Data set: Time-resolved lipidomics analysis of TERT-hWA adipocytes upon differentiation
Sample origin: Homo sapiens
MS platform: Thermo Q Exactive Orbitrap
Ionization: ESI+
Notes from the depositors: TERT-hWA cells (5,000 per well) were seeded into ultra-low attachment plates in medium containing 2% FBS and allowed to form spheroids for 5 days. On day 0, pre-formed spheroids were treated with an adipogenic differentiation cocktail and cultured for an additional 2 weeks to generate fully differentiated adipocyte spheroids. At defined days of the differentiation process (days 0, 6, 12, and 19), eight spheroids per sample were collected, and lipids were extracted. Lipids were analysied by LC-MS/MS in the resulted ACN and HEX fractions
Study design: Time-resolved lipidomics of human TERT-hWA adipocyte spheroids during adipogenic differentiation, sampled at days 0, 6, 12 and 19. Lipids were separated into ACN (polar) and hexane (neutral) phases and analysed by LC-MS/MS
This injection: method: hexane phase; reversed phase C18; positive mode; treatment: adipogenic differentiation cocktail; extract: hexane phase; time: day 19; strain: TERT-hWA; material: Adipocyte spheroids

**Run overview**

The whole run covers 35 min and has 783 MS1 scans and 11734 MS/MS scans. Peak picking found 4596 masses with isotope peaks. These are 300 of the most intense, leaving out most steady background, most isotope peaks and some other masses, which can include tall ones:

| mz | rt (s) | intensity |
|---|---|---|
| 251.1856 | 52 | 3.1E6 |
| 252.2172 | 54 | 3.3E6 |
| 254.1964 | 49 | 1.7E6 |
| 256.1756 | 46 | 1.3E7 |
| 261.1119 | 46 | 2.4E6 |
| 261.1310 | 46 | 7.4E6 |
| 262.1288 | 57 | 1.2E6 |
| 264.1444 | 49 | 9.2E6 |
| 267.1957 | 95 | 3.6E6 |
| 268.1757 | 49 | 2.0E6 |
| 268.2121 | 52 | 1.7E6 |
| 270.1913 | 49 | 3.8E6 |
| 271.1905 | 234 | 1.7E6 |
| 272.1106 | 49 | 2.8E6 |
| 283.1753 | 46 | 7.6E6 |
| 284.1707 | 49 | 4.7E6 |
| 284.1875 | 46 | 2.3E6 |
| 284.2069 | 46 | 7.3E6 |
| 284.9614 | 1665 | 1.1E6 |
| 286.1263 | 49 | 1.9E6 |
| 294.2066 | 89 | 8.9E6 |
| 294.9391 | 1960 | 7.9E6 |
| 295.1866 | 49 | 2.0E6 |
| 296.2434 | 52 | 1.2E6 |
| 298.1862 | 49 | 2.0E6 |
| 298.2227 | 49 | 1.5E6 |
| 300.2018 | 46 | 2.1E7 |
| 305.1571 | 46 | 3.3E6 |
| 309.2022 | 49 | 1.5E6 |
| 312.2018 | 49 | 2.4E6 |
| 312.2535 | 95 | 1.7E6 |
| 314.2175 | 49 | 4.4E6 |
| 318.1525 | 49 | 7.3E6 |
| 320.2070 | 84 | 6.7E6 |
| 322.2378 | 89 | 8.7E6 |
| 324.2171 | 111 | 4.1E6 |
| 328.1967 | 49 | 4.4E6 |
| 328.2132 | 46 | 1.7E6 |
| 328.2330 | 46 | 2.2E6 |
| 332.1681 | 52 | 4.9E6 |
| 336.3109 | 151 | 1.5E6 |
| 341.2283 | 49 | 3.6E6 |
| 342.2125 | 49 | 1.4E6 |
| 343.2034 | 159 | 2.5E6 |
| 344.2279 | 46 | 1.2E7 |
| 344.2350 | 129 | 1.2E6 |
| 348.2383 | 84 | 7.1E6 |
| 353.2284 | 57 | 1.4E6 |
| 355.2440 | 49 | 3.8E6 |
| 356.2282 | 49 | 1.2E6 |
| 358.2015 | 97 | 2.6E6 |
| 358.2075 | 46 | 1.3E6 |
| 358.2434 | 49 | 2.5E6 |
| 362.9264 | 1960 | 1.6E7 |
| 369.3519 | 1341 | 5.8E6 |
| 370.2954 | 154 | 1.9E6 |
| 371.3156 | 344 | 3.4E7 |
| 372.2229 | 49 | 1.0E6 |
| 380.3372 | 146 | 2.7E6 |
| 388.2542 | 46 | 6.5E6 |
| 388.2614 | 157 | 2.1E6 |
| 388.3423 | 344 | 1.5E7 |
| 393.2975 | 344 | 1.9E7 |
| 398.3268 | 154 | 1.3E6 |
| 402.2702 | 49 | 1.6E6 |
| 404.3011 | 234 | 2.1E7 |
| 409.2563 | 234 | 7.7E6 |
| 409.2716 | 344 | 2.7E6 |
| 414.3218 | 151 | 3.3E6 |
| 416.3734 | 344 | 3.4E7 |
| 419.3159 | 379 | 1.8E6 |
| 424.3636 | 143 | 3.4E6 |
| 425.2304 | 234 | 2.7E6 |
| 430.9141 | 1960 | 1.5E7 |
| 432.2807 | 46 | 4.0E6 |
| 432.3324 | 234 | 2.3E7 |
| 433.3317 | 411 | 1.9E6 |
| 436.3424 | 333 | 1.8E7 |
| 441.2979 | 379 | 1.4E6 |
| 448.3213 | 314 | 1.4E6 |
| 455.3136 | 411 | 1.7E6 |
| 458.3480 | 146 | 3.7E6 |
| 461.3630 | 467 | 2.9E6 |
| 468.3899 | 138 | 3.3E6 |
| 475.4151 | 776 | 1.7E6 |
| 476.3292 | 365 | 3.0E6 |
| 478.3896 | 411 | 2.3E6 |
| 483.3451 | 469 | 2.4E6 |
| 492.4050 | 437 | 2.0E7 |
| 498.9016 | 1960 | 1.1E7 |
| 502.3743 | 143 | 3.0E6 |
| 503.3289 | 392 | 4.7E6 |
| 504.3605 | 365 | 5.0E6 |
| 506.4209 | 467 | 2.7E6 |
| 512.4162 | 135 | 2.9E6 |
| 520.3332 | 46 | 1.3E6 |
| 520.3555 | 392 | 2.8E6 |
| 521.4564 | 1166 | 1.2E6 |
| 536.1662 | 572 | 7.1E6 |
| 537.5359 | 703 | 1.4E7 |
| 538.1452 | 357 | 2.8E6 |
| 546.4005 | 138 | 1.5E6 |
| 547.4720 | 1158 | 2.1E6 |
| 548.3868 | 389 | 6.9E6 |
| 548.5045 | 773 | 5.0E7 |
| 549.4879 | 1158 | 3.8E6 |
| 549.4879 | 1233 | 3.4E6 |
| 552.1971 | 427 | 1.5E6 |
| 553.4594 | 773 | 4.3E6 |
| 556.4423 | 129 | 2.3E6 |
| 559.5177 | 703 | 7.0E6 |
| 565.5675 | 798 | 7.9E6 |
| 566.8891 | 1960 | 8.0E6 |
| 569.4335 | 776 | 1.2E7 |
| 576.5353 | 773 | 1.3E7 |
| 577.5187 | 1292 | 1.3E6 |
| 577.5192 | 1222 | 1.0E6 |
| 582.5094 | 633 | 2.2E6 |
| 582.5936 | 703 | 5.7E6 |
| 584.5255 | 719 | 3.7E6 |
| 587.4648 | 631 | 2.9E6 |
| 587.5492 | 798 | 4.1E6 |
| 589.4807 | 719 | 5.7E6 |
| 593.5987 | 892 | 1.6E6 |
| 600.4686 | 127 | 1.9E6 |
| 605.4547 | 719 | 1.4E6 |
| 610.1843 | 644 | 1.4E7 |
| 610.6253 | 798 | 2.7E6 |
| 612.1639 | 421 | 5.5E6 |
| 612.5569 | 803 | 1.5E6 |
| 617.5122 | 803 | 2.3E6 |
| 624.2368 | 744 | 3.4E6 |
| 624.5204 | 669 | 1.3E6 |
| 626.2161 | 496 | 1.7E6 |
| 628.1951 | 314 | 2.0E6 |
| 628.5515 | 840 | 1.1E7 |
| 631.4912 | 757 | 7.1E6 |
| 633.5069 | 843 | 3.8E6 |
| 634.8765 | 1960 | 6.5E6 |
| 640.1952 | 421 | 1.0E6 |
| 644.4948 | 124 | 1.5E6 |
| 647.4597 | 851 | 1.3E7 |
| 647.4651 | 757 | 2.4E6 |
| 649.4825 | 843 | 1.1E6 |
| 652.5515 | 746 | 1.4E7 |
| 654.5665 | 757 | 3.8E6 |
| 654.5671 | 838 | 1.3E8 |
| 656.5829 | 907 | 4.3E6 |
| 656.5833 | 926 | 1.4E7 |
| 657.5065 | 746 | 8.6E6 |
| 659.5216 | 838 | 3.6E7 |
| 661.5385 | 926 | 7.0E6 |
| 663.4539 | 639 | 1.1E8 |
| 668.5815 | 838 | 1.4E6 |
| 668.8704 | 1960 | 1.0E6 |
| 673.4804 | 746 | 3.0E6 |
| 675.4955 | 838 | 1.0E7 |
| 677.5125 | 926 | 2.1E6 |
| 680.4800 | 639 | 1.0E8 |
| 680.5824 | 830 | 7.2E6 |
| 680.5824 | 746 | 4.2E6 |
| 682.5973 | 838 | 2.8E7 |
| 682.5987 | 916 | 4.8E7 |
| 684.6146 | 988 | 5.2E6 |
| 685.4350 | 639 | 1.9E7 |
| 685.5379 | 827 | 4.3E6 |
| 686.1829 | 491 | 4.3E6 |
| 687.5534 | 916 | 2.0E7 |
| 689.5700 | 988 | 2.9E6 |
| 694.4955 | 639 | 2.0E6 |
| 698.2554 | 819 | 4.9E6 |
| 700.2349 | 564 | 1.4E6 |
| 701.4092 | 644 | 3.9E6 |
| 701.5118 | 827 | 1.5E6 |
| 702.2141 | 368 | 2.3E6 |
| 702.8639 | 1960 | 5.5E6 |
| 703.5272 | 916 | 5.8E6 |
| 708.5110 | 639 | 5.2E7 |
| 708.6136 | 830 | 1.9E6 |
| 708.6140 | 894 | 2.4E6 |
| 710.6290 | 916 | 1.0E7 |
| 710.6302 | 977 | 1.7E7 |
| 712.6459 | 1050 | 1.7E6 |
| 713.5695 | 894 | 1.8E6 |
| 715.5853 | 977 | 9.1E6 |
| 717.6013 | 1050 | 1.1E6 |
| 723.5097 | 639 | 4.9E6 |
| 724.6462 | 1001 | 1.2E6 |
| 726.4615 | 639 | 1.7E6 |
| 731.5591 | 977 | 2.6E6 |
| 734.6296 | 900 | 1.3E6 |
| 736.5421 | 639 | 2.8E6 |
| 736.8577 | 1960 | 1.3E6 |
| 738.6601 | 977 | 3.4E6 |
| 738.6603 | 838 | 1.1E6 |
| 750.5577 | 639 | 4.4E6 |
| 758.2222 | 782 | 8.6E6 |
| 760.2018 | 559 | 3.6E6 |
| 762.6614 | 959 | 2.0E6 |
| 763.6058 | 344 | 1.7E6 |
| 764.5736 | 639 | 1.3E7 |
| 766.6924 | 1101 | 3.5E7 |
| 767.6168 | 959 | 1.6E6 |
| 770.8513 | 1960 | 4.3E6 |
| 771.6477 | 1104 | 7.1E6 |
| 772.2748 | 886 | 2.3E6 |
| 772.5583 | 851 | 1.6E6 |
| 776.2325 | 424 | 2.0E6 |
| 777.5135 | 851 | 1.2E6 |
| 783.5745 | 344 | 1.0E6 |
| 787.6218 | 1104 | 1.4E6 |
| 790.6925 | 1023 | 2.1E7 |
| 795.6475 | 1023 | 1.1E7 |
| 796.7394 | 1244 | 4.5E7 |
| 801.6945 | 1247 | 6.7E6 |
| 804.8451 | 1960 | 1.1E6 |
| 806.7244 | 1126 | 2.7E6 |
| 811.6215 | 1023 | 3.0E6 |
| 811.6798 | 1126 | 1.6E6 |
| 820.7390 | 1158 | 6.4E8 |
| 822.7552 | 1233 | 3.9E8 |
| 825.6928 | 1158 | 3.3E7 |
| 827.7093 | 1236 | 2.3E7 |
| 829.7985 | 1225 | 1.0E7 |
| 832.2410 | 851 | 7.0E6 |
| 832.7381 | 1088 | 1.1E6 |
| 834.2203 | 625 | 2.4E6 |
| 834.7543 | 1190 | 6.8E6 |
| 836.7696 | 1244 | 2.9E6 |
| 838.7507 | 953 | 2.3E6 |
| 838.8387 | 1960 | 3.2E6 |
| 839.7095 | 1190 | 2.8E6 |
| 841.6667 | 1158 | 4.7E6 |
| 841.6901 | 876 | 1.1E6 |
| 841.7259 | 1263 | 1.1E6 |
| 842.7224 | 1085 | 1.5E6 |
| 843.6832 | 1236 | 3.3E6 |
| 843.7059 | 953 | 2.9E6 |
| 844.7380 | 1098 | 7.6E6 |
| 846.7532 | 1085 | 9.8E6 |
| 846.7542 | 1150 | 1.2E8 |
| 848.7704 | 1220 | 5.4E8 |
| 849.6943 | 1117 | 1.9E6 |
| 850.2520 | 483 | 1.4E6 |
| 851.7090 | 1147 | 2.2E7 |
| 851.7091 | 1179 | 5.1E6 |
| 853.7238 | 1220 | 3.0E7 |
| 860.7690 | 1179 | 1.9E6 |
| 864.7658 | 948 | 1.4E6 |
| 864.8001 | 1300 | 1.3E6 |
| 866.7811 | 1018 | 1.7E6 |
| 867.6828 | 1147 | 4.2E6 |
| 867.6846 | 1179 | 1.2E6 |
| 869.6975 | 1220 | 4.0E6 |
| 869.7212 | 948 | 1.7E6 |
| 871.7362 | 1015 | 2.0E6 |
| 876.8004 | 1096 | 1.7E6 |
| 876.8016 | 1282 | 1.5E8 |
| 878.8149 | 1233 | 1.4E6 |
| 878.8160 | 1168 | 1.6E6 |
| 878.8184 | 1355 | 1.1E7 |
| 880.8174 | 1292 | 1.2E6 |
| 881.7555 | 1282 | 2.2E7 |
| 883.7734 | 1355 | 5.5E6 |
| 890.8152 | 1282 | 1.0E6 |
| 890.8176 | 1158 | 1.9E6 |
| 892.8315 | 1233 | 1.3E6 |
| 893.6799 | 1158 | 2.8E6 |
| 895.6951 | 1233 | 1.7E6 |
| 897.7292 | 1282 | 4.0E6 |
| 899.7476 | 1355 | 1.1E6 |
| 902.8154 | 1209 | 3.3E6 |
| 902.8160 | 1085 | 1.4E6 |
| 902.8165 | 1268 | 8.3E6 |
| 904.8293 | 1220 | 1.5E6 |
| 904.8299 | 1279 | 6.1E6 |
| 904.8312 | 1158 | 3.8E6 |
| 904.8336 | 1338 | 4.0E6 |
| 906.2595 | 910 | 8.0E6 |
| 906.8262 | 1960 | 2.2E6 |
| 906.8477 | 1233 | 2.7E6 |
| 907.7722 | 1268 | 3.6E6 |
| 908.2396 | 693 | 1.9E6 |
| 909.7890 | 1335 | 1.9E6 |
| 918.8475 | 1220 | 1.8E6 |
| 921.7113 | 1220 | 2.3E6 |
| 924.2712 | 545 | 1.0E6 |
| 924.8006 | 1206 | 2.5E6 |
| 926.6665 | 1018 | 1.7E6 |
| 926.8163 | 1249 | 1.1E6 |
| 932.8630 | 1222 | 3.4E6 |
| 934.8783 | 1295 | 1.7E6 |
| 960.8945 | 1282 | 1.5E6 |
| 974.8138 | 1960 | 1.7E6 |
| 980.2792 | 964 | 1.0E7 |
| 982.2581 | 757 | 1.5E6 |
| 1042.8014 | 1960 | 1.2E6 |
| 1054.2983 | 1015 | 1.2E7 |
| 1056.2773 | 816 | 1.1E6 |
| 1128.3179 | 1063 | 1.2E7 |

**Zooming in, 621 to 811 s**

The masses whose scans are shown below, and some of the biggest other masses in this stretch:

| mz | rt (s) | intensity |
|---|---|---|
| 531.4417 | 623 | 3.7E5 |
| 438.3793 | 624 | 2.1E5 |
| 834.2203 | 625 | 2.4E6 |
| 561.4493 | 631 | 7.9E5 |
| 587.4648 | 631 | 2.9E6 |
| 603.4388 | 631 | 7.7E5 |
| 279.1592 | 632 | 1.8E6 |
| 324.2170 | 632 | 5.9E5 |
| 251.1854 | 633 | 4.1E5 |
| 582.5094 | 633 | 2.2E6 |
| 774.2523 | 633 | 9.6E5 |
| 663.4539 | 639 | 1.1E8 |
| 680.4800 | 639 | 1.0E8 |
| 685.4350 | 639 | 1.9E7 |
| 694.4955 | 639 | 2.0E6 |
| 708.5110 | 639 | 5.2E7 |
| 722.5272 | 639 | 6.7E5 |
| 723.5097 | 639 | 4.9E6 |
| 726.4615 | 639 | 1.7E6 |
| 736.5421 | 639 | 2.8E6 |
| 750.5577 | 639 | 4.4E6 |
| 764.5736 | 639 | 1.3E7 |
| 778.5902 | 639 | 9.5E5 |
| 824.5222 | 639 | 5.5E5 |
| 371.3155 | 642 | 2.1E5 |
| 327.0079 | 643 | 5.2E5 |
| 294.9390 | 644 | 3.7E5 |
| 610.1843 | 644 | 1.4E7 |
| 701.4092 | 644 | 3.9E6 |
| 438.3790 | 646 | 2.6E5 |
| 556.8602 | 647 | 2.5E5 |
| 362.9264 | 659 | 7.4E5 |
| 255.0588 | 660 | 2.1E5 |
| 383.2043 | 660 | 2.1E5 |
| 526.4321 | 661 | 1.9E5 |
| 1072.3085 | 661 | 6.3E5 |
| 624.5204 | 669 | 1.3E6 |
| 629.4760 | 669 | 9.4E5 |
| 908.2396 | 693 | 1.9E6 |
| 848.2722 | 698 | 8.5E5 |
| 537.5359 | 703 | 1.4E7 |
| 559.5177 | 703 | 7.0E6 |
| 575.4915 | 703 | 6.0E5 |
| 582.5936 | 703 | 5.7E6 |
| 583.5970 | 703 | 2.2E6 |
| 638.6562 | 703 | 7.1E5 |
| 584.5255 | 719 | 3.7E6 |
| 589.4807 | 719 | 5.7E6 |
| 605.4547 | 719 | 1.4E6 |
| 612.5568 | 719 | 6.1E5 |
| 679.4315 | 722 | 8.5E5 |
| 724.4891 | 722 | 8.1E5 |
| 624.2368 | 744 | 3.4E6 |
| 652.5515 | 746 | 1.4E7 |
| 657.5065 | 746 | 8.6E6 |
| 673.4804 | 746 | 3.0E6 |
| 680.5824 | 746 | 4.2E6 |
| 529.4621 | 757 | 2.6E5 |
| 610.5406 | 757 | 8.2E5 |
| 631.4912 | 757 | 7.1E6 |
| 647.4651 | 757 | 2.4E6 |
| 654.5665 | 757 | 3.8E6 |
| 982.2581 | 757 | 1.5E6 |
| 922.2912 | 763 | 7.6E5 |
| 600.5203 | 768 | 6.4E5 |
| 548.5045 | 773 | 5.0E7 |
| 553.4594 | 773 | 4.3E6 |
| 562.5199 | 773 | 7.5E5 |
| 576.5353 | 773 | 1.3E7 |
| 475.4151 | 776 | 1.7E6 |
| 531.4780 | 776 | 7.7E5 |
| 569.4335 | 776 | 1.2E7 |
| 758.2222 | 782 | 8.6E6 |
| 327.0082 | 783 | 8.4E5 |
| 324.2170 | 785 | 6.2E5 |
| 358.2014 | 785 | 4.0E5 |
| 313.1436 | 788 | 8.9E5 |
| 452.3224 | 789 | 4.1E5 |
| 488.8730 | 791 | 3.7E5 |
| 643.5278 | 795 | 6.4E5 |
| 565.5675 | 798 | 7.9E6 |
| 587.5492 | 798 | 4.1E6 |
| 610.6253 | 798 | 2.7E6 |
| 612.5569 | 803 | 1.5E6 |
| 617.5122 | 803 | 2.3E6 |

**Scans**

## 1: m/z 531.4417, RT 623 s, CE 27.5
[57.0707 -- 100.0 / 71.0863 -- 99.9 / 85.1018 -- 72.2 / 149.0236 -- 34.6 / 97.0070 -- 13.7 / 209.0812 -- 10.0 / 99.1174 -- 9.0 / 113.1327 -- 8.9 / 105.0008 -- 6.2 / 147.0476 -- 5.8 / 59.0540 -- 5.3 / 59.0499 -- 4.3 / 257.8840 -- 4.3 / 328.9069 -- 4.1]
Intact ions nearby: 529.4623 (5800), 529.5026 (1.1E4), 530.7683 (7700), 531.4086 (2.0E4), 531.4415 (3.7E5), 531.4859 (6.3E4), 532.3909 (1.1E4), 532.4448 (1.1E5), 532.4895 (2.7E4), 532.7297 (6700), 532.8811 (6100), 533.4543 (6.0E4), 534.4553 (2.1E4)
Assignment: Best ion formula, uncertain: C34H59O4+. Class: Benzene and substituted derivatives.
Fragment ions:
  209.0812 C11H13O4+
  149.0236 C8H5O3+
  113.1327 C8H17+
  99.1174 C7H15+
  85.1018 C6H13+
  71.0863 C5H11+
  59.0499 C3H7O+
  57.0707 C4H9+

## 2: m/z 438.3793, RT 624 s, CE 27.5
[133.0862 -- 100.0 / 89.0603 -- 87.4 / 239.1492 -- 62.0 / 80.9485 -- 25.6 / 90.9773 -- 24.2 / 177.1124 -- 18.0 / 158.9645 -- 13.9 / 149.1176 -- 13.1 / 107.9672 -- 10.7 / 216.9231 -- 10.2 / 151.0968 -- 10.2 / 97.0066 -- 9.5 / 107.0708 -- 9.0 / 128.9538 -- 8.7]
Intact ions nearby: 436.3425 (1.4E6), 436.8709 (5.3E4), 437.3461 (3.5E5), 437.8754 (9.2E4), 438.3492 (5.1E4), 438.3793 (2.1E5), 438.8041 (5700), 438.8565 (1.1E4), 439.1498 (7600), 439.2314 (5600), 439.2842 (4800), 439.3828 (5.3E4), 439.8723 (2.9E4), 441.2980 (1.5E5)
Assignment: Likely formula C23H48O6 ([M+NH4]+, ion C23H52NO6+). Class: Organooxygen compounds.
Fragment ions:
  239.1492 C10H23O6+
  151.0968 C6H15O4+
  149.1176 C7H17O3+
  107.0708 C4H11O3+

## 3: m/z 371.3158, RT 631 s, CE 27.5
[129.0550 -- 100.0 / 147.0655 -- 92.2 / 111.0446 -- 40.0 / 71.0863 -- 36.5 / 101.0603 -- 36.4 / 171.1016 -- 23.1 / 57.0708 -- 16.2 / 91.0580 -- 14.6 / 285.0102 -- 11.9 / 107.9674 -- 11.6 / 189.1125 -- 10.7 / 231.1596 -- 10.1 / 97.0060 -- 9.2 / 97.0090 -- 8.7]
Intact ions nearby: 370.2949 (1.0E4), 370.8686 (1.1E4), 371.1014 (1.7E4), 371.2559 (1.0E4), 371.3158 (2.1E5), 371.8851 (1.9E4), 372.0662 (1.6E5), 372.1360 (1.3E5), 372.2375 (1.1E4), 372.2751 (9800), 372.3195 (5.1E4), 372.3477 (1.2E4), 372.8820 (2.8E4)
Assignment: Level 3: C22H42O4 | [M+H]+ | Di(2-ethylhexyl) adipate or isomer | CCCCC(CC)COC(=O)CCCCC(=O)OCC(CC)CCCC. Class: Lipids and lipid-like molecules > Fatty Acyls.
Fragment ions:
  147.0655 C6H11O4+
  129.0550 C6H9O3+
  111.0446 C6H7O2+
  101.0603 C5H9O2+
  71.0863 C5H11+
  57.0708 C4H9+

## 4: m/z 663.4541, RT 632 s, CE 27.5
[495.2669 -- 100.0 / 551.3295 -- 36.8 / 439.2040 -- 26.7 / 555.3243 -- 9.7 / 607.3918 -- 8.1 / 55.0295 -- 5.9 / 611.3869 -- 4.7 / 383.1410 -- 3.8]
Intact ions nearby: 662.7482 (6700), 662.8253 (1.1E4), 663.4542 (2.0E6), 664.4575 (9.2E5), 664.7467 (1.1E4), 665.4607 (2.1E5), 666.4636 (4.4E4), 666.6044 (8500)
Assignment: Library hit: Tris(2,4-di-tert-butylphenyl)phosphate; C42H63O4P; [M+H]+; CC(C)(C)c1ccc(OP(=O)(Oc2ccc(C(C)(C)C)cc2C(C)(C)C)Oc2ccc(C(C)(C)C)cc2C(C)(C)C)c(C(C)(C)C)c1. (Organic acids and derivatives / Organic phosphoric acids and derivatives).
Fragment ions:
  607.3918 C38H56O4P+ (loss of C4H8)
  551.3295 C34H48O4P+
  495.2669 C30H40O4P+
  439.2040 C26H32O4P+
  383.1410 C22H24O4P+

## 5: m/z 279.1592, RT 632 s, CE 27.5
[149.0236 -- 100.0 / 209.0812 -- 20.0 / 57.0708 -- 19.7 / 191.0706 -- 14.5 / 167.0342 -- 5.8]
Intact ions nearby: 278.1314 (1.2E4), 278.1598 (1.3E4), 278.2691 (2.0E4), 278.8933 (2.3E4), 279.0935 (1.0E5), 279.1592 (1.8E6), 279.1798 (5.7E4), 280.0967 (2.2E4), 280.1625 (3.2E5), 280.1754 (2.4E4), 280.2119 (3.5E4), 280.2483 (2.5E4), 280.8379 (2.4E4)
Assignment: Likely formula C16H22O4 ([M+H]+, ion C16H23O4+). Class: Benzene and substituted derivatives.
Fragment ions:
  209.0812 C11H13O4+ (loss of C5H10)
  191.0706 C11H11O3+ (loss of C5H12O)
  167.0342 C8H7O4+
  149.0236 C8H5O3+
  57.0708 C4H9+
Chance of each structure for C16H22O4 [M+H]+:
  2-O-pentan-2-yl 1-O-propyl benzene-1,2-dicarboxylate, CCCOC(=O)c1ccccc1C(=O)OC(C)CCC 0.06
  Dibutyl phthalate, CCCCOC(=O)c1ccccc1C(=O)OCCCC 0.04
  Diisobutyl phthalate, CC(C)COC(=O)c1ccccc1C(=O)OCC(C)C 0.03
  other 0.87

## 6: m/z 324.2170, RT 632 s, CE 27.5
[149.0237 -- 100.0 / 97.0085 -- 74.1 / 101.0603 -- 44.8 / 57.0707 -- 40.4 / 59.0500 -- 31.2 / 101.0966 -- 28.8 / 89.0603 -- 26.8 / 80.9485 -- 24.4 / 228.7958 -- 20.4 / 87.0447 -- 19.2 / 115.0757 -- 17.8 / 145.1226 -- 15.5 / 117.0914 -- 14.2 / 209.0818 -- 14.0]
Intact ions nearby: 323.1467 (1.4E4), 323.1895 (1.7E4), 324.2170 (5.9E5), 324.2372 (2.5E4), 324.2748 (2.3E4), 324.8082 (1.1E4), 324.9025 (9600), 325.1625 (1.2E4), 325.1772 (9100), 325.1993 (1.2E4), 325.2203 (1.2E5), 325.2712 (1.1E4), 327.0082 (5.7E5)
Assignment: Composition C18H30NO4+; not identified further.
Fragment ions:
  209.0818 C11H13O4+
  149.0237 C8H5O3+
  145.1226 C8H17O2+
  117.0914 C6H13O2+
  115.0757 C6H11O2+
  101.0966 C6H13O+
  101.0603 C5H9O2+
  87.0447 C4H7O2+
  59.0500 C3H7O+
  57.0707 C4H9+
Chance of each structure for C18H26O4 [M+NH4]+:
  2-O-heptyl 1-O-propyl benzene-1,2-dicarboxylate, CCCCCCCOC(=O)c1ccccc1C(=O)OCCC 0.11
  4-O-heptyl 1-O-propyl benzene-1,4-dicarboxylate, CCCCCCCOC(=O)c1ccc(C(=O)OCCC)cc1 0.05
  CCCOC(=O)c1ccccc1C(=O)OC(C(C)C)C(C)C 0.04
  other 0.80

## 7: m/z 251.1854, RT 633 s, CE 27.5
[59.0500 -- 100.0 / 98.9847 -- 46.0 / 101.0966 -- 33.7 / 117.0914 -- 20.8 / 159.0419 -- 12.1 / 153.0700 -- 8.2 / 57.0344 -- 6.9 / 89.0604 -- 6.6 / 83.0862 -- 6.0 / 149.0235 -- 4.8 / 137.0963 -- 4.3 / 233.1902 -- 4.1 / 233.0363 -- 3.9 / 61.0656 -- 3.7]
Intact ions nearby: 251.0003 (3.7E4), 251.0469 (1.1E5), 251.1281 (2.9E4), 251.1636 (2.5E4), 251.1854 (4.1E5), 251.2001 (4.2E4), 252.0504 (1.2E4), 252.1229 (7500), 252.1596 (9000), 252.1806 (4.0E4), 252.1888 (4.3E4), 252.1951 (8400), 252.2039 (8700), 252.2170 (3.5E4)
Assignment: Likely formula C12H26O5 ([M+H]+, ion C12H27O5+). Class: Organooxygen compounds.
Fragment ions:
  137.0963 C9H13O+
  117.0914 C6H13O2+
  101.0966 C6H13O+
  89.0604 C4H9O2+
  83.0862 C6H11+
  59.0500 C3H7O+
  57.0344 C3H5O+
Chance of each structure for C12H26O5 [M+H]+:
  Tetrapropylene glycol, CC(O)COC(C)COC(C)COC(C)CO 0.31
  1-[2-[2-(2-hydroxypropoxy)propoxy]propoxy]propan-2-ol, CC(O)COCC(C)OCC(C)OCC(C)O 0.06
  3-[3-[3-(3-hydroxypropoxy)propoxy]propoxy]propan-1-ol, OCCCOCCCOCCCOCCCO 0.05
  CC(O)COC(C)COCC(C)OCC(C)O 0.03
  other 0.55

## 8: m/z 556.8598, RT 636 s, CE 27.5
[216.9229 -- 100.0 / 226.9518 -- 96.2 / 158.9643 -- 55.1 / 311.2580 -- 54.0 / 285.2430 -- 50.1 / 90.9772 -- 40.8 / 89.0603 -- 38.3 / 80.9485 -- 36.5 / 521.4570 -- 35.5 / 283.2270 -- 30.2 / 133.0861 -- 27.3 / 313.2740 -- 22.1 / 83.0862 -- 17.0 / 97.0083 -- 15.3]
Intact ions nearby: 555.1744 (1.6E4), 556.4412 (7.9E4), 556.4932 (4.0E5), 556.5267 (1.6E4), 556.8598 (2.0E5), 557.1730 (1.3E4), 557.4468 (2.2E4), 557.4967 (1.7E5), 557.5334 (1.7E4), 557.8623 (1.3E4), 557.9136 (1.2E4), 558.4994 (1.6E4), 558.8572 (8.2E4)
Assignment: Probably not a sample metabolite as such: salt cluster ion, C7H7O14ClNa9+. The spectrum may be mixed.

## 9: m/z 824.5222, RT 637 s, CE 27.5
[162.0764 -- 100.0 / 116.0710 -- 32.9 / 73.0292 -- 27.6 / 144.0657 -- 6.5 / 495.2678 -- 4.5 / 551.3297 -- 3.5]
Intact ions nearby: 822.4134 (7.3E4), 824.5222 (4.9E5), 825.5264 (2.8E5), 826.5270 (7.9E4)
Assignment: By mass alone: 144.0657 C6H10NO3+, 116.0710 C5H10NO2+, 73.0292 C3H5O2+.

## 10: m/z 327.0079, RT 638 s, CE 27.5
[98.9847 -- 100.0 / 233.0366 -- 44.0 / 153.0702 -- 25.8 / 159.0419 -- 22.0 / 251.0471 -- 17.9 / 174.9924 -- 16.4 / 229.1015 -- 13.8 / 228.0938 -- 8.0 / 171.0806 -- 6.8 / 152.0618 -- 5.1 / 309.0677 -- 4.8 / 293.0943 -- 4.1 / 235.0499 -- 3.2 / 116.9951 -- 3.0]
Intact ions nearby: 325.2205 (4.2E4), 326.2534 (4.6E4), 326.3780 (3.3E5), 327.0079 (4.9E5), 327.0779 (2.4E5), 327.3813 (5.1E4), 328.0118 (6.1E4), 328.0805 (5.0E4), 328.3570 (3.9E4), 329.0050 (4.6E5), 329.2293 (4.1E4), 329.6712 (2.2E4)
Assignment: Best ion formula, uncertain: C9H19Cl3O4P+. The call may need more than this one scan.

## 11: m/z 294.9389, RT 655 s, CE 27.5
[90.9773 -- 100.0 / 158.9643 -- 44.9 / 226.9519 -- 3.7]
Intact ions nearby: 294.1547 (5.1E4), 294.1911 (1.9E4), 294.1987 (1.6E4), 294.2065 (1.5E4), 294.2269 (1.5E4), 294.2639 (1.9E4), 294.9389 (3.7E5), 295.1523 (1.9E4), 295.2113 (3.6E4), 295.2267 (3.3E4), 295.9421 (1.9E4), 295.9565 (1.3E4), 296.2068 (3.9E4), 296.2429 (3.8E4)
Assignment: Reads as salt cluster ion.

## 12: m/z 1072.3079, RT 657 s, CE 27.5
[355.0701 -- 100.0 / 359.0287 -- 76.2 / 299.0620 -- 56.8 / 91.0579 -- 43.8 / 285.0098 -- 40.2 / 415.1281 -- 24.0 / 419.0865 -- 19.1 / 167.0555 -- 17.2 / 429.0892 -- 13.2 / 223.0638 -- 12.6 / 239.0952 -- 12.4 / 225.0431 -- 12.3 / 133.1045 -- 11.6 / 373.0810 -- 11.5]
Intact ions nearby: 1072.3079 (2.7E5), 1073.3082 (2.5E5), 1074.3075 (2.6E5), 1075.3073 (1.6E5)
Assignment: Reads as siloxane background ion.

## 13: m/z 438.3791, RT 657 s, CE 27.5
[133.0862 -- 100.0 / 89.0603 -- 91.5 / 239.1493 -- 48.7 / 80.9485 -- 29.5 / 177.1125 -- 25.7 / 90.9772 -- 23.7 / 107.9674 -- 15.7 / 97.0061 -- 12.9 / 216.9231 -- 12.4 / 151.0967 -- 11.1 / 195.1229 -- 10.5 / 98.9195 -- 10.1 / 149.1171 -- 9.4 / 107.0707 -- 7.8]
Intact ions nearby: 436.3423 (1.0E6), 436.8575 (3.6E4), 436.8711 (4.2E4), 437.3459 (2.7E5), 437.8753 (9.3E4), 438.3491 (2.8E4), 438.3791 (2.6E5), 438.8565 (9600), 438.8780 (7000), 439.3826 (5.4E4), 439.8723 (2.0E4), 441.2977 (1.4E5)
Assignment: Likely formula C23H48O6 ([M+NH4]+, ion C23H52NO6+). Class: Organooxygen compounds.
Fragment ions:
  239.1493 C10H23O6+
  195.1229 C8H19O5+
  151.0967 C6H15O4+
  149.1171 C7H17O3+
  107.0707 C4H11O3+

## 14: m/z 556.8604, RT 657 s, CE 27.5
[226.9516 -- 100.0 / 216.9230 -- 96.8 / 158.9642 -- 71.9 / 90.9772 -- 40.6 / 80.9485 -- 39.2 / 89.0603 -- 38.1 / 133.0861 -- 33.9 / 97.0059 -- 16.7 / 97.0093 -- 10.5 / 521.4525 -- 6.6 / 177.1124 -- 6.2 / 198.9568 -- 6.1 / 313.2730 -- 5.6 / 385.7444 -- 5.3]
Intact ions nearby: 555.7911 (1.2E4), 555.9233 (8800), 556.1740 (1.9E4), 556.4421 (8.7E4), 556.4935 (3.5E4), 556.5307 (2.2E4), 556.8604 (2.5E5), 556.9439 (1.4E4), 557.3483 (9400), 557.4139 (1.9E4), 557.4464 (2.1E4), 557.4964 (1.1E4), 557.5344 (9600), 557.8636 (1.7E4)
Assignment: Reads as inorganic or metal-containing ion.

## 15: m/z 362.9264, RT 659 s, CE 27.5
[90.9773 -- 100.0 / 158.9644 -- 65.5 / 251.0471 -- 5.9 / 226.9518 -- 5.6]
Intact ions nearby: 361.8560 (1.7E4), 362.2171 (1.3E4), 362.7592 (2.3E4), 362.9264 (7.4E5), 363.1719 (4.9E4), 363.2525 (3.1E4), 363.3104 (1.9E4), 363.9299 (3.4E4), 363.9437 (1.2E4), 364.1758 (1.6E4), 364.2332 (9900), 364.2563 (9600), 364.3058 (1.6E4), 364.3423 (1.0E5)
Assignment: Reads as salt cluster ion.

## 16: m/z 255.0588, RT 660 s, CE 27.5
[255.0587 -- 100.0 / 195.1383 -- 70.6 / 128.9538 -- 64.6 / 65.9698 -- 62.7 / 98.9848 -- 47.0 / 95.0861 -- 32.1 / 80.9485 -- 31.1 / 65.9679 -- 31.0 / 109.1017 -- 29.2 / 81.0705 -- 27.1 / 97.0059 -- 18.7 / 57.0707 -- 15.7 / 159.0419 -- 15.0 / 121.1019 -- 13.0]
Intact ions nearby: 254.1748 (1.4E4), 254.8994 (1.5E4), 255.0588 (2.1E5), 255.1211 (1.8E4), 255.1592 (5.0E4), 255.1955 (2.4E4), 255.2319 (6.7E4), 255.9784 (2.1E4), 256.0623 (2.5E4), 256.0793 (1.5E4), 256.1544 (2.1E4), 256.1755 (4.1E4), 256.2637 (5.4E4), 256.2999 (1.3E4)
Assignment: No annotation.

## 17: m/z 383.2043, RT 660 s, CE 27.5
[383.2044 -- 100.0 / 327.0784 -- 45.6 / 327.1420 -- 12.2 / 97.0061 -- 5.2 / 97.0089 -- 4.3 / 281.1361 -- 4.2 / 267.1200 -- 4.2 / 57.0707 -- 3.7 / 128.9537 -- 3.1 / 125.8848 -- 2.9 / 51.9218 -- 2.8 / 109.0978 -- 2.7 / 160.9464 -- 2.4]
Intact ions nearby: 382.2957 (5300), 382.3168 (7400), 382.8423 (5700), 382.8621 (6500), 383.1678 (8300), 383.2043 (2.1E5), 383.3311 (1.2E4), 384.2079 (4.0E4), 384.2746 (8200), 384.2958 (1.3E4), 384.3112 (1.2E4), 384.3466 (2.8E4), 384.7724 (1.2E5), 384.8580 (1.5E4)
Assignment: Composition C18H32NaO7+; not identified further.

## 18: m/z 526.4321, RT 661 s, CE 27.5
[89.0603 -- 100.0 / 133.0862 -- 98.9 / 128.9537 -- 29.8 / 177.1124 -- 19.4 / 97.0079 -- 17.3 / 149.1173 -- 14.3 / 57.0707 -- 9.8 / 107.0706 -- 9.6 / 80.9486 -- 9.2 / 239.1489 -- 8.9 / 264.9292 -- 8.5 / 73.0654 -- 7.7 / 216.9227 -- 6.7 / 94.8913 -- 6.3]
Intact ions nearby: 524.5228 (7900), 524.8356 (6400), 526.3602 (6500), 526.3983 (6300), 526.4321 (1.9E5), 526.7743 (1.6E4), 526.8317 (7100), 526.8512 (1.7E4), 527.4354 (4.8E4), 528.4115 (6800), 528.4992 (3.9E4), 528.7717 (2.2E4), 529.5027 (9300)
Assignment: Likely formula C27H56O8 ([M+NH4]+, ion C27H60NO8+). Class: Organooxygen compounds.
Fragment ions:
  239.1489 C10H23O6+
  149.1173 C7H17O3+
  107.0706 C4H11O3+
  73.0654 C4H9O+
  57.0707 C4H9+
Chance of each structure for C27H56O8 [M+NH4]+:
  CCCCCCCCCCCCCOCCOCCOCCOCCOCCOCCOCCO 0.27
  CC(C)CCCCCCCCCCOCCOCCOCCOCCOCCOCCOCCO 0.07
  CCCCCCCCCCCC(C)OCCOCCOCCOCCOCCOCCOCCO (in silico) 0.04
  other 0.62

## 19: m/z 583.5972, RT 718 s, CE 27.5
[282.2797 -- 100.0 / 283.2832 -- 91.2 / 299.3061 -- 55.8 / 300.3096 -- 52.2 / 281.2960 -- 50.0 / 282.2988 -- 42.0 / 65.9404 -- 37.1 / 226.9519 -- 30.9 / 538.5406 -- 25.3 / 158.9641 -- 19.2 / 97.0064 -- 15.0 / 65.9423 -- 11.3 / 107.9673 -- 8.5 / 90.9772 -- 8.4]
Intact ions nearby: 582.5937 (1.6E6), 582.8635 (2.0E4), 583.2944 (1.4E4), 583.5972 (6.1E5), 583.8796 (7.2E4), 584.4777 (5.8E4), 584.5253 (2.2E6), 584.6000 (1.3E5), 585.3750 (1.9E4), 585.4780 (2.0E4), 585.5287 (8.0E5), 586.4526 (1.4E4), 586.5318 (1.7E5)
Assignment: Best ion formula, uncertain: C36H76N3O2+. What was isolated is the M+1 isotope of that ion.

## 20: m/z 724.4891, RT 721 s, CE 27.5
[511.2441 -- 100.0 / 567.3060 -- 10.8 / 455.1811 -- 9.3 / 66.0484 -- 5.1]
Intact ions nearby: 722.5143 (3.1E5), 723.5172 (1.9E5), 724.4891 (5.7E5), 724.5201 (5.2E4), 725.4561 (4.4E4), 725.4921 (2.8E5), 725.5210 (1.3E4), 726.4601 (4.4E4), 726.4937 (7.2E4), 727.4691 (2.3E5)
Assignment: Candidate ion formulas, none certain: C38H72NNaO8P+, score 0.28.

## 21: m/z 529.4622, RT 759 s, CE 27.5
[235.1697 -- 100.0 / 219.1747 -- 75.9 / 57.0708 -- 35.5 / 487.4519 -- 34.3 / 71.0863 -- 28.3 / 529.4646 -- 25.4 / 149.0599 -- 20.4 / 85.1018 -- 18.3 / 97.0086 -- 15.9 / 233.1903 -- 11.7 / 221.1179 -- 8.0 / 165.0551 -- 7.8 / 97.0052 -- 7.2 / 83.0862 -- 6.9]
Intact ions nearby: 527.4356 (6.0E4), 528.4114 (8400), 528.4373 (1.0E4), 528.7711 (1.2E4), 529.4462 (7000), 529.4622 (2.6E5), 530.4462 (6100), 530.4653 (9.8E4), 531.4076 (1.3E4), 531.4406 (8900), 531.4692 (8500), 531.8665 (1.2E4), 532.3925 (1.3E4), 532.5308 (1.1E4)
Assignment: Best ion formula, uncertain: C35H61O3+.
Fragment ions:
  529.4646 precursor
  487.4519 C33H59O2+ (loss of C2H2O)
  235.1697 C15H23O2+
  233.1903 C16H25O+
  221.1179 C13H17O3+
  219.1747 C15H23O+
  165.0551 C9H9O3+
  149.0599 C9H9O2+
  85.1018 C6H13+
  83.0862 C6H11+
  71.0863 C5H11+
  57.0708 C4H9+

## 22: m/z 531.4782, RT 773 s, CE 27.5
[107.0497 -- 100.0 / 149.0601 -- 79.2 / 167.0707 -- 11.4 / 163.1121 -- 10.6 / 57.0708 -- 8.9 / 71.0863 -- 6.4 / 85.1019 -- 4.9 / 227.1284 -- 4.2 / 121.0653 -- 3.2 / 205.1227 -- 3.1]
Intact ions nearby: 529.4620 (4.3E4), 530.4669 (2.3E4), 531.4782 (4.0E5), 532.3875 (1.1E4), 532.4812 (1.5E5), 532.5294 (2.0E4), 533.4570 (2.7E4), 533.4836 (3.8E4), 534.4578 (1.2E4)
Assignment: Likely Irganox 1076, CCCCCCCCCCCCCCCCCCOC(=O)CCc1cc(C(C)(C)C)c(O)c(C(C)(C)C)c1 or a close isomer (C35H62O3, [M+H]+). Class: Fatty Acyls.
Fragment ions:
  167.0707 C9H11O3+
  163.1121 C11H15O+
  149.0601 C9H9O2+
  107.0497 C7H7O+
  85.1019 C6H13+
  71.0863 C5H11+
  57.0708 C4H9+

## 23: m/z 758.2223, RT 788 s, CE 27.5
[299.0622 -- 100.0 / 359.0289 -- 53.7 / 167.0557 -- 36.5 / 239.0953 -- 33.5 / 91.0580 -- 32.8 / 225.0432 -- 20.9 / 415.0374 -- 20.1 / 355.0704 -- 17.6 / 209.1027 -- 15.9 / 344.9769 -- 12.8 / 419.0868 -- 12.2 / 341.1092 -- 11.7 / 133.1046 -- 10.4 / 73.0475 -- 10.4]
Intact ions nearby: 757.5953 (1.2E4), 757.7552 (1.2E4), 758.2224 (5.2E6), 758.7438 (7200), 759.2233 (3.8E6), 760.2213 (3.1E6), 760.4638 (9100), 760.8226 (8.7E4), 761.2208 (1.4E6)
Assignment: Reads as siloxane background ion.

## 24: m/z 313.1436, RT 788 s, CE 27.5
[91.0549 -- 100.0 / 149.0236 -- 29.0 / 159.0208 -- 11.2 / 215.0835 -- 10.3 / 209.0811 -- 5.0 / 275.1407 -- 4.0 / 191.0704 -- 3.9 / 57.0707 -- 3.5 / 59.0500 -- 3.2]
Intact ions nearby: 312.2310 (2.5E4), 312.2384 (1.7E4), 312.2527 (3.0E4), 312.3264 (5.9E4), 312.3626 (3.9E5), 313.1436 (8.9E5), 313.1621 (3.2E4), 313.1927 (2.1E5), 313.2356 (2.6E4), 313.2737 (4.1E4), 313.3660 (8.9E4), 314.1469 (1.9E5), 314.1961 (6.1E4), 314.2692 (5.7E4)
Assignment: Likely Benzyl butyl phthalate, CCCCOC(=O)c1ccccc1C(=O)OCc1ccccc1 or a close isomer (C19H20O4, [M+H]+). Class: Benzene and substituted derivatives.
Fragment ions:
  209.0811 C11H13O4+
  149.0236 C8H5O3+
  91.0549 C7H7+

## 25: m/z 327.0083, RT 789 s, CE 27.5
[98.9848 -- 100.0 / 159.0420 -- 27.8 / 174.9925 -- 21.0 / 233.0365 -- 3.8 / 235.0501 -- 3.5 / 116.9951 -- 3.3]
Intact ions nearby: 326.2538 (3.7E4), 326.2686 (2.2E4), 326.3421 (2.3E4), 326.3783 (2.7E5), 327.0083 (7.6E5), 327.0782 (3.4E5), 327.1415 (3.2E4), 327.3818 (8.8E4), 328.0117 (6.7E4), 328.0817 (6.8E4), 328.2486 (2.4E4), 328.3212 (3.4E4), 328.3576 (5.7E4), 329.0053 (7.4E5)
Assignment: Best ion formula, uncertain: C9H19Cl3O4P+.

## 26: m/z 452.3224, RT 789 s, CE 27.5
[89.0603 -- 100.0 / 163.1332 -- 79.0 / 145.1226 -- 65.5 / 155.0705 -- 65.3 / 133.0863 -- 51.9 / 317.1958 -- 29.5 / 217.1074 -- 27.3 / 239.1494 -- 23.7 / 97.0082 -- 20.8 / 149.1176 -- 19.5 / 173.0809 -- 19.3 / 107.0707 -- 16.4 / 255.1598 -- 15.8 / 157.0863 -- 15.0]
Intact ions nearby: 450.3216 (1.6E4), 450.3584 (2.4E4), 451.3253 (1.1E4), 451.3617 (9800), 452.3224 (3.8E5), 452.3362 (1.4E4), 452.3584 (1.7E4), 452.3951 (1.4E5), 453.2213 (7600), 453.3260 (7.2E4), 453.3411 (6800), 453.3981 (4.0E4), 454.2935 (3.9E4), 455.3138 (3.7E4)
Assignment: Likely Bis[2-(2-butoxyethoxy)ethyl] hexandioate, CCCCOCCOCCOC(=O)CCCCC(=O)OCCOCCOCCCC (C22H42O8, [M+NH4]+).
Fragment ions:
  239.1494 C10H23O6+
  217.1074 C10H17O5+
  173.0809 C8H13O4+
  163.1332 C8H19O3+
  157.0863 C8H13O3+
  155.0705 C8H11O3+
  149.1176 C7H17O3+
  145.1226 C8H17O2+
  133.0863 C6H13O3+
  107.0707 C4H11O3+
  89.0603 C4H9O2+
Chance of each structure for C22H42O8 [M+NH4]+:
  Bis[2-(2-butoxyethoxy)ethyl] hexandioate, CCCCOCCOCCOC(=O)CCCCC(=O)OCCOCCOCCCC 0.72
  other 0.28

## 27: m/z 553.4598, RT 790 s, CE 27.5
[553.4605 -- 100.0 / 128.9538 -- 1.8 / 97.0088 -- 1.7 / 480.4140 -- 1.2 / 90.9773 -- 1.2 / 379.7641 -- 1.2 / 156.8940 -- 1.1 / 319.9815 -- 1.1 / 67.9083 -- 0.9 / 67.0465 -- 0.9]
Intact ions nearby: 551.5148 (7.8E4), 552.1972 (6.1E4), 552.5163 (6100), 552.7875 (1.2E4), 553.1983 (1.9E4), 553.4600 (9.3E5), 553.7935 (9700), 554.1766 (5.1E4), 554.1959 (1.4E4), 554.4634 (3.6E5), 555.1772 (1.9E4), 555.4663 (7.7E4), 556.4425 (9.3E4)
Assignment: This mass peaks at the same time as that of scan 22, and the two masses fit one molecule, C35H62O3, as [M+H]+ there and [M+Na]+ here. So this ion is probably C35H62NaO3+.

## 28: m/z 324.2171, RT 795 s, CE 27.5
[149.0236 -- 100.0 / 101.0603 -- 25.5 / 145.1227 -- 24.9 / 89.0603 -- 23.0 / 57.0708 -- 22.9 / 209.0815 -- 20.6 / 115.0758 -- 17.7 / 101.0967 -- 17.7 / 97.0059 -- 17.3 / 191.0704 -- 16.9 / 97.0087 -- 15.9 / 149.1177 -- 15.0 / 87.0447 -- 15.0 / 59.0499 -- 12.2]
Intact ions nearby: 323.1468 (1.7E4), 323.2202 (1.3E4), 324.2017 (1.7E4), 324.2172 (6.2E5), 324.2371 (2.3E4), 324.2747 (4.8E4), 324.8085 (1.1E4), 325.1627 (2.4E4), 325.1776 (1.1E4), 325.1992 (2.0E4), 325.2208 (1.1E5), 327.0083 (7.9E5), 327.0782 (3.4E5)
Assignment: Tentatively Dipentyl phthalate, CCCCCOC(=O)c1ccccc1C(=O)OCCCCC or a related isomer (C18H26O4, [M+NH4]+).
Fragment ions:
  209.0815 C11H13O4+
  149.1177 C7H17O3+
  149.0236 C8H5O3+
  145.1227 C8H17O2+
  115.0758 C6H11O2+
  101.0967 C6H13O+
  101.0603 C5H9O2+
  87.0447 C4H7O2+
  59.0499 C3H7O+
  57.0708 C4H9+

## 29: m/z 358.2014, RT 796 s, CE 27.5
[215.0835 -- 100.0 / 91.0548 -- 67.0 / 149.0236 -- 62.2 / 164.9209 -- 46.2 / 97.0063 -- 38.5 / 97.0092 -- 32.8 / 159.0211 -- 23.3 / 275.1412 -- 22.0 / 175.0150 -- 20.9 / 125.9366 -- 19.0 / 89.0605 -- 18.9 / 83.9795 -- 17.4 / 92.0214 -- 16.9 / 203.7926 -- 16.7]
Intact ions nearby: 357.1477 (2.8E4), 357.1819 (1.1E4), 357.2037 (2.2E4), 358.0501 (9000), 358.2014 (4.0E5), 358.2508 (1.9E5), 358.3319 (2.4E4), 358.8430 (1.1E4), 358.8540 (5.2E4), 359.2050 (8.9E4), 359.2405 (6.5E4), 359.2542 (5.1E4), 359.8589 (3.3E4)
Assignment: Best ion formula, uncertain: C21H28NO4+. The call may need more than this one scan. Some main peaks are unassigned, so the spectrum may be mixed.

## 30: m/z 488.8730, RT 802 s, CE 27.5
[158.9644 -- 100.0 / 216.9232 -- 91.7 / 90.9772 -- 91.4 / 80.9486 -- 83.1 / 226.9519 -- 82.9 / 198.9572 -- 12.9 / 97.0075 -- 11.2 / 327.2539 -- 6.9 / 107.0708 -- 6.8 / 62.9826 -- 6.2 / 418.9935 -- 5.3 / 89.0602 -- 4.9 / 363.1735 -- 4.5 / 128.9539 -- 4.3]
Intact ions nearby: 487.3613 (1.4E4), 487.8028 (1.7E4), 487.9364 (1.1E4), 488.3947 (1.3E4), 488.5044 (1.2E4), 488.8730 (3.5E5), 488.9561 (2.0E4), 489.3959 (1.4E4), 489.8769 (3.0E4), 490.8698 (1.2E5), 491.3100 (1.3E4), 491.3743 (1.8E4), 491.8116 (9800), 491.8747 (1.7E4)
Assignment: Reads as inorganic or metal-containing ion.

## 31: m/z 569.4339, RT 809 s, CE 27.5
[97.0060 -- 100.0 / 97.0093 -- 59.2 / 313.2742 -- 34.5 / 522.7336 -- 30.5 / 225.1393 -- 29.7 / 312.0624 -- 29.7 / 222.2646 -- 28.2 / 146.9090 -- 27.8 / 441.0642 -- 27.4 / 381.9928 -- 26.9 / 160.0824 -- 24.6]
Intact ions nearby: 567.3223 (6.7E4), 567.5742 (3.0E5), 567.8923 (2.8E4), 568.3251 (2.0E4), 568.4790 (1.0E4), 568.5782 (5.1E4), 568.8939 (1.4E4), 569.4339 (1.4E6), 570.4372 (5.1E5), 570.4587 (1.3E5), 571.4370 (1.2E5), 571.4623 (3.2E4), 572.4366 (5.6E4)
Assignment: This mass peaks at the same time as that of scan 22, and the two masses fit one molecule, C35H62O3, as [M+H]+ there and [M+K]+ here. So this ion is probably C35H62KO3+.

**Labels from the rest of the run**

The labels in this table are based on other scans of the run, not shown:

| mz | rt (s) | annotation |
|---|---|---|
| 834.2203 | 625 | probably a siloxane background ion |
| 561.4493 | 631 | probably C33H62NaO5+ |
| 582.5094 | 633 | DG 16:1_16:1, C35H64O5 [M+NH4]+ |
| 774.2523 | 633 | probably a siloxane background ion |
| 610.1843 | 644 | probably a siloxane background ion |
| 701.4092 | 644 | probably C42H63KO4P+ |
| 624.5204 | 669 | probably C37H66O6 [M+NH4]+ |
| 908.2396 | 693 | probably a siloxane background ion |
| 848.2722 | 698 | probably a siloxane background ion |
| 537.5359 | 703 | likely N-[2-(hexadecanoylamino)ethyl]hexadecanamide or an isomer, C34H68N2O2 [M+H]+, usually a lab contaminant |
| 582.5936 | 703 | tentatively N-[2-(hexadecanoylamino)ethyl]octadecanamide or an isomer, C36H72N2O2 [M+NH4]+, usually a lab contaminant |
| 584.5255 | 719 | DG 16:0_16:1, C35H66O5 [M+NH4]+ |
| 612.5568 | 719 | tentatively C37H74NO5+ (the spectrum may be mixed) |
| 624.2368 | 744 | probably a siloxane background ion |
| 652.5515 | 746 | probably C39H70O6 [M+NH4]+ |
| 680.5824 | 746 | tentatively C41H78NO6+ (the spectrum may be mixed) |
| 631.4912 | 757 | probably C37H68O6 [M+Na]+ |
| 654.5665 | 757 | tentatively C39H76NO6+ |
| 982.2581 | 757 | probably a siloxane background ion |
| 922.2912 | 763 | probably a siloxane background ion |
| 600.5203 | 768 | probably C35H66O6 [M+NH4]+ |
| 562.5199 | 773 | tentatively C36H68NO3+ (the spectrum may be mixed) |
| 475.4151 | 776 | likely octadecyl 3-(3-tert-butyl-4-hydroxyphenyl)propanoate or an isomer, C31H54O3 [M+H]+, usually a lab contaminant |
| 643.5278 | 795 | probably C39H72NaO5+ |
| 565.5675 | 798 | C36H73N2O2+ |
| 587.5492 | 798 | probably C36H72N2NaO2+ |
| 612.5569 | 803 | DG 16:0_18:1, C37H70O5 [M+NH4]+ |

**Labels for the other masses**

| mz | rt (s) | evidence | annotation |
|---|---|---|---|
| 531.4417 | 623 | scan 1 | tentatively C34H59O4+ |
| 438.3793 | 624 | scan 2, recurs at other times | probably C23H48O6 [M+NH4]+ (perhaps background, or a peak's tail) |
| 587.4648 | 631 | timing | probably [M+Na]+ of the molecule that gives 582.5094 (DG 16:1_16:1) |
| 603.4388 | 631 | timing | probably [M+K]+ of the molecule that gives 582.5094 (DG 16:1_16:1) |
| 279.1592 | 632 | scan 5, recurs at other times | probably C16H22O4 [M+H]+ (perhaps background, or a peak's tail) |
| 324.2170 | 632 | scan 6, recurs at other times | C18H30NO4+ (perhaps background, or a peak's tail) |
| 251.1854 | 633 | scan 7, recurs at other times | probably C12H26O5 [M+H]+ (perhaps background, or a peak's tail) |
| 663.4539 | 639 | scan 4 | putatively Tris(2,4-di-tert-butylphenyl)phosphate, C42H63O4P [M+H]+, usually a lab contaminant |
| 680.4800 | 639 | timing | probably [M+NH4]+ of the molecule that gives 663.4539 (putatively Tris(2,4-di-tert-butylphenyl)phosphate), usually a lab contaminant |
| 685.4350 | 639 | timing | probably [M+Na]+ of the molecule that gives 663.4539 (putatively Tris(2,4-di-tert-butylphenyl)phosphate), usually a lab contaminant |
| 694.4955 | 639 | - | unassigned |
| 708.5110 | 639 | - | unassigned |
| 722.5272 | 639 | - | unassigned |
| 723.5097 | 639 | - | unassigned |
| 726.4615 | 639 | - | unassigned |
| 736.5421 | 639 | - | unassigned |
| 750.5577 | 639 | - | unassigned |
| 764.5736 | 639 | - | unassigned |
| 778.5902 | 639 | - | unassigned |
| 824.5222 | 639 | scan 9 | unassigned |
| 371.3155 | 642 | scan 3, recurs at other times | tentatively Di(2-ethylhexyl) adipate or an isomer, C22H42O4 [M+H]+, usually a lab contaminant (perhaps background, or a peak's tail) |
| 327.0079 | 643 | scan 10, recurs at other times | tentatively C9H19Cl3O4P+ (perhaps background, or a peak's tail) |
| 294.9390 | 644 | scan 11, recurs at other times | probably a salt cluster ion (perhaps background, or a peak's tail) |
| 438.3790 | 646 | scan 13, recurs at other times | probably C23H48O6 [M+NH4]+ (perhaps background, or a peak's tail) |
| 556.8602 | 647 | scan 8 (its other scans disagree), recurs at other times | probably a salt cluster ion (perhaps background, or a peak's tail) |
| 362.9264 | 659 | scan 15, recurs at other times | probably a salt cluster ion (perhaps background, or a peak's tail) |
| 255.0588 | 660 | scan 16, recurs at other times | unassigned (perhaps background, or a peak's tail) |
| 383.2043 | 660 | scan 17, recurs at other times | probably C18H32NaO7+ (perhaps background, or a peak's tail) |
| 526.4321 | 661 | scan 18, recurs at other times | probably C27H56O8 [M+NH4]+ (perhaps background, or a peak's tail) |
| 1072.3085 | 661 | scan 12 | probably a siloxane background ion |
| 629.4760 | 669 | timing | probably [M+Na]+ of the molecule that gives 624.5204 (C37H66O6) |
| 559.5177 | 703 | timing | probably [M+Na]+ of the molecule that gives 537.5359 (likely N-[2-(hexadecanoylamino)ethyl]hexadecanamide or an isomer), usually a lab contaminant |
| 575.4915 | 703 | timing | probably [M+K]+ of the molecule that gives 537.5359 (likely N-[2-(hexadecanoylamino)ethyl]hexadecanamide or an isomer), usually a lab contaminant |
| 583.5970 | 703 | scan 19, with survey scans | probably an isotope peak of 582.5936 |
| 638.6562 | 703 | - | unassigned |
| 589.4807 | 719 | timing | probably [M+Na]+ of the molecule that gives 584.5255 (DG 16:0_16:1) |
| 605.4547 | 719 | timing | probably [M+K]+ of the molecule that gives 584.5255 (DG 16:0_16:1) |
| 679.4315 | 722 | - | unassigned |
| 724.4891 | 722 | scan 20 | unassigned |
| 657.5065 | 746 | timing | probably [M+Na]+ of the molecule that gives 652.5515 (C39H70O6) |
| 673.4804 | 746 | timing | probably [M+K]+ of the molecule that gives 652.5515 (C39H70O6) |
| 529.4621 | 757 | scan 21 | tentatively C35H61O3+ |
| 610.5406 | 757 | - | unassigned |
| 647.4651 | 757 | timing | probably [M+K]+ of the molecule that gives 631.4912 (C37H68O6) |
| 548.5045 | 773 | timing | probably [M+NH4]+ of the molecule that gives 531.4780 (likely Irganox 1076 or an isomer), usually a lab contaminant |
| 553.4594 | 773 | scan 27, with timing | probably [M+Na]+ of the molecule that gives 531.4780 (likely Irganox 1076 or an isomer), usually a lab contaminant |
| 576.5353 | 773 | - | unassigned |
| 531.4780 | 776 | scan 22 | likely Irganox 1076 or an isomer, C35H62O3 [M+H]+, usually a lab contaminant |
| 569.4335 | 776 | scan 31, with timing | probably [M+K]+ of the molecule that gives 531.4780 (likely Irganox 1076 or an isomer), usually a lab contaminant |
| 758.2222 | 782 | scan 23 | probably a siloxane background ion |
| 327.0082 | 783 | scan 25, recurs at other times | tentatively C9H19Cl3O4P+ (perhaps background, or a peak's tail) |
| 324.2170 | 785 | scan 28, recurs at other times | tentatively Dipentyl phthalate or an isomer, C18H26O4 [M+NH4]+, usually a lab contaminant (perhaps background, or a peak's tail) |
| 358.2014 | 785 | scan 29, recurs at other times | tentatively C21H28NO4+ (the spectrum may be mixed) (perhaps background, or a peak's tail) |
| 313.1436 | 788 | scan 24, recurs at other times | likely Benzyl butyl phthalate or an isomer, C19H20O4 [M+H]+, usually a lab contaminant (perhaps background, or a peak's tail) |
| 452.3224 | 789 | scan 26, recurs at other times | likely Bis[2-(2-butoxyethoxy)ethyl] hexandioate, C22H42O8 [M+NH4]+, usually a lab contaminant (perhaps background, or a peak's tail) |
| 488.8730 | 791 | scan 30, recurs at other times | probably an inorganic or metal-containing ion (perhaps background, or a peak's tail) |
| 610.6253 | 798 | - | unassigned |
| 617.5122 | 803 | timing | probably [M+Na]+ of the molecule that gives 612.5569 (DG 16:0_18:1) |

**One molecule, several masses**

- At 633 s, 3 masses probably come from one molecule, DG 16:1_16:1 (C35H64O5): 582.5094 [M+NH4]+, 587.4648 [M+Na]+ and 603.4388 [M+K]+.
- At 639 s, 3 masses probably come from one molecule, putatively Tris(2,4-di-tert-butylphenyl)phosphate (C42H63O4P), usually a lab contaminant: 663.4539 [M+H]+, 685.4350 [M+Na]+ and 680.4800 [M+NH4]+.
- At 669 s, 2 masses probably come from one molecule, C37H66O6: 624.5204 [M+NH4]+ and 629.4760 [M+Na]+.
- At 703 s, 3 masses probably come from one molecule, likely N-[2-(hexadecanoylamino)ethyl]hexadecanamide or an isomer (C34H68N2O2), usually a lab contaminant: 537.5359 [M+H]+, 559.5177 [M+Na]+ and 575.4915 [M+K]+.
- At 719 s, 3 masses probably come from one molecule, DG 16:0_16:1 (C35H66O5): 584.5255 [M+NH4]+, 589.4807 [M+Na]+ and 605.4547 [M+K]+.
- At 746 s, 3 masses probably come from one molecule, C39H70O6: 652.5515 [M+NH4]+, 657.5065 [M+Na]+ and 673.4804 [M+K]+.
- At 757 s, 2 masses probably come from one molecule, C37H68O6: 631.4912 [M+Na]+ and 647.4651 [M+K]+.
- At 776 s, 4 masses probably come from one molecule, likely Irganox 1076 or an isomer (C35H62O3), usually a lab contaminant: 531.4780 [M+H]+, 553.4594 [M+Na]+, 548.5045 [M+NH4]+ and 569.4335 [M+K]+.
- At 803 s, 2 masses probably come from one molecule, DG 16:0_18:1 (C37H70O5): 612.5569 [M+NH4]+ and 617.5122 [M+Na]+.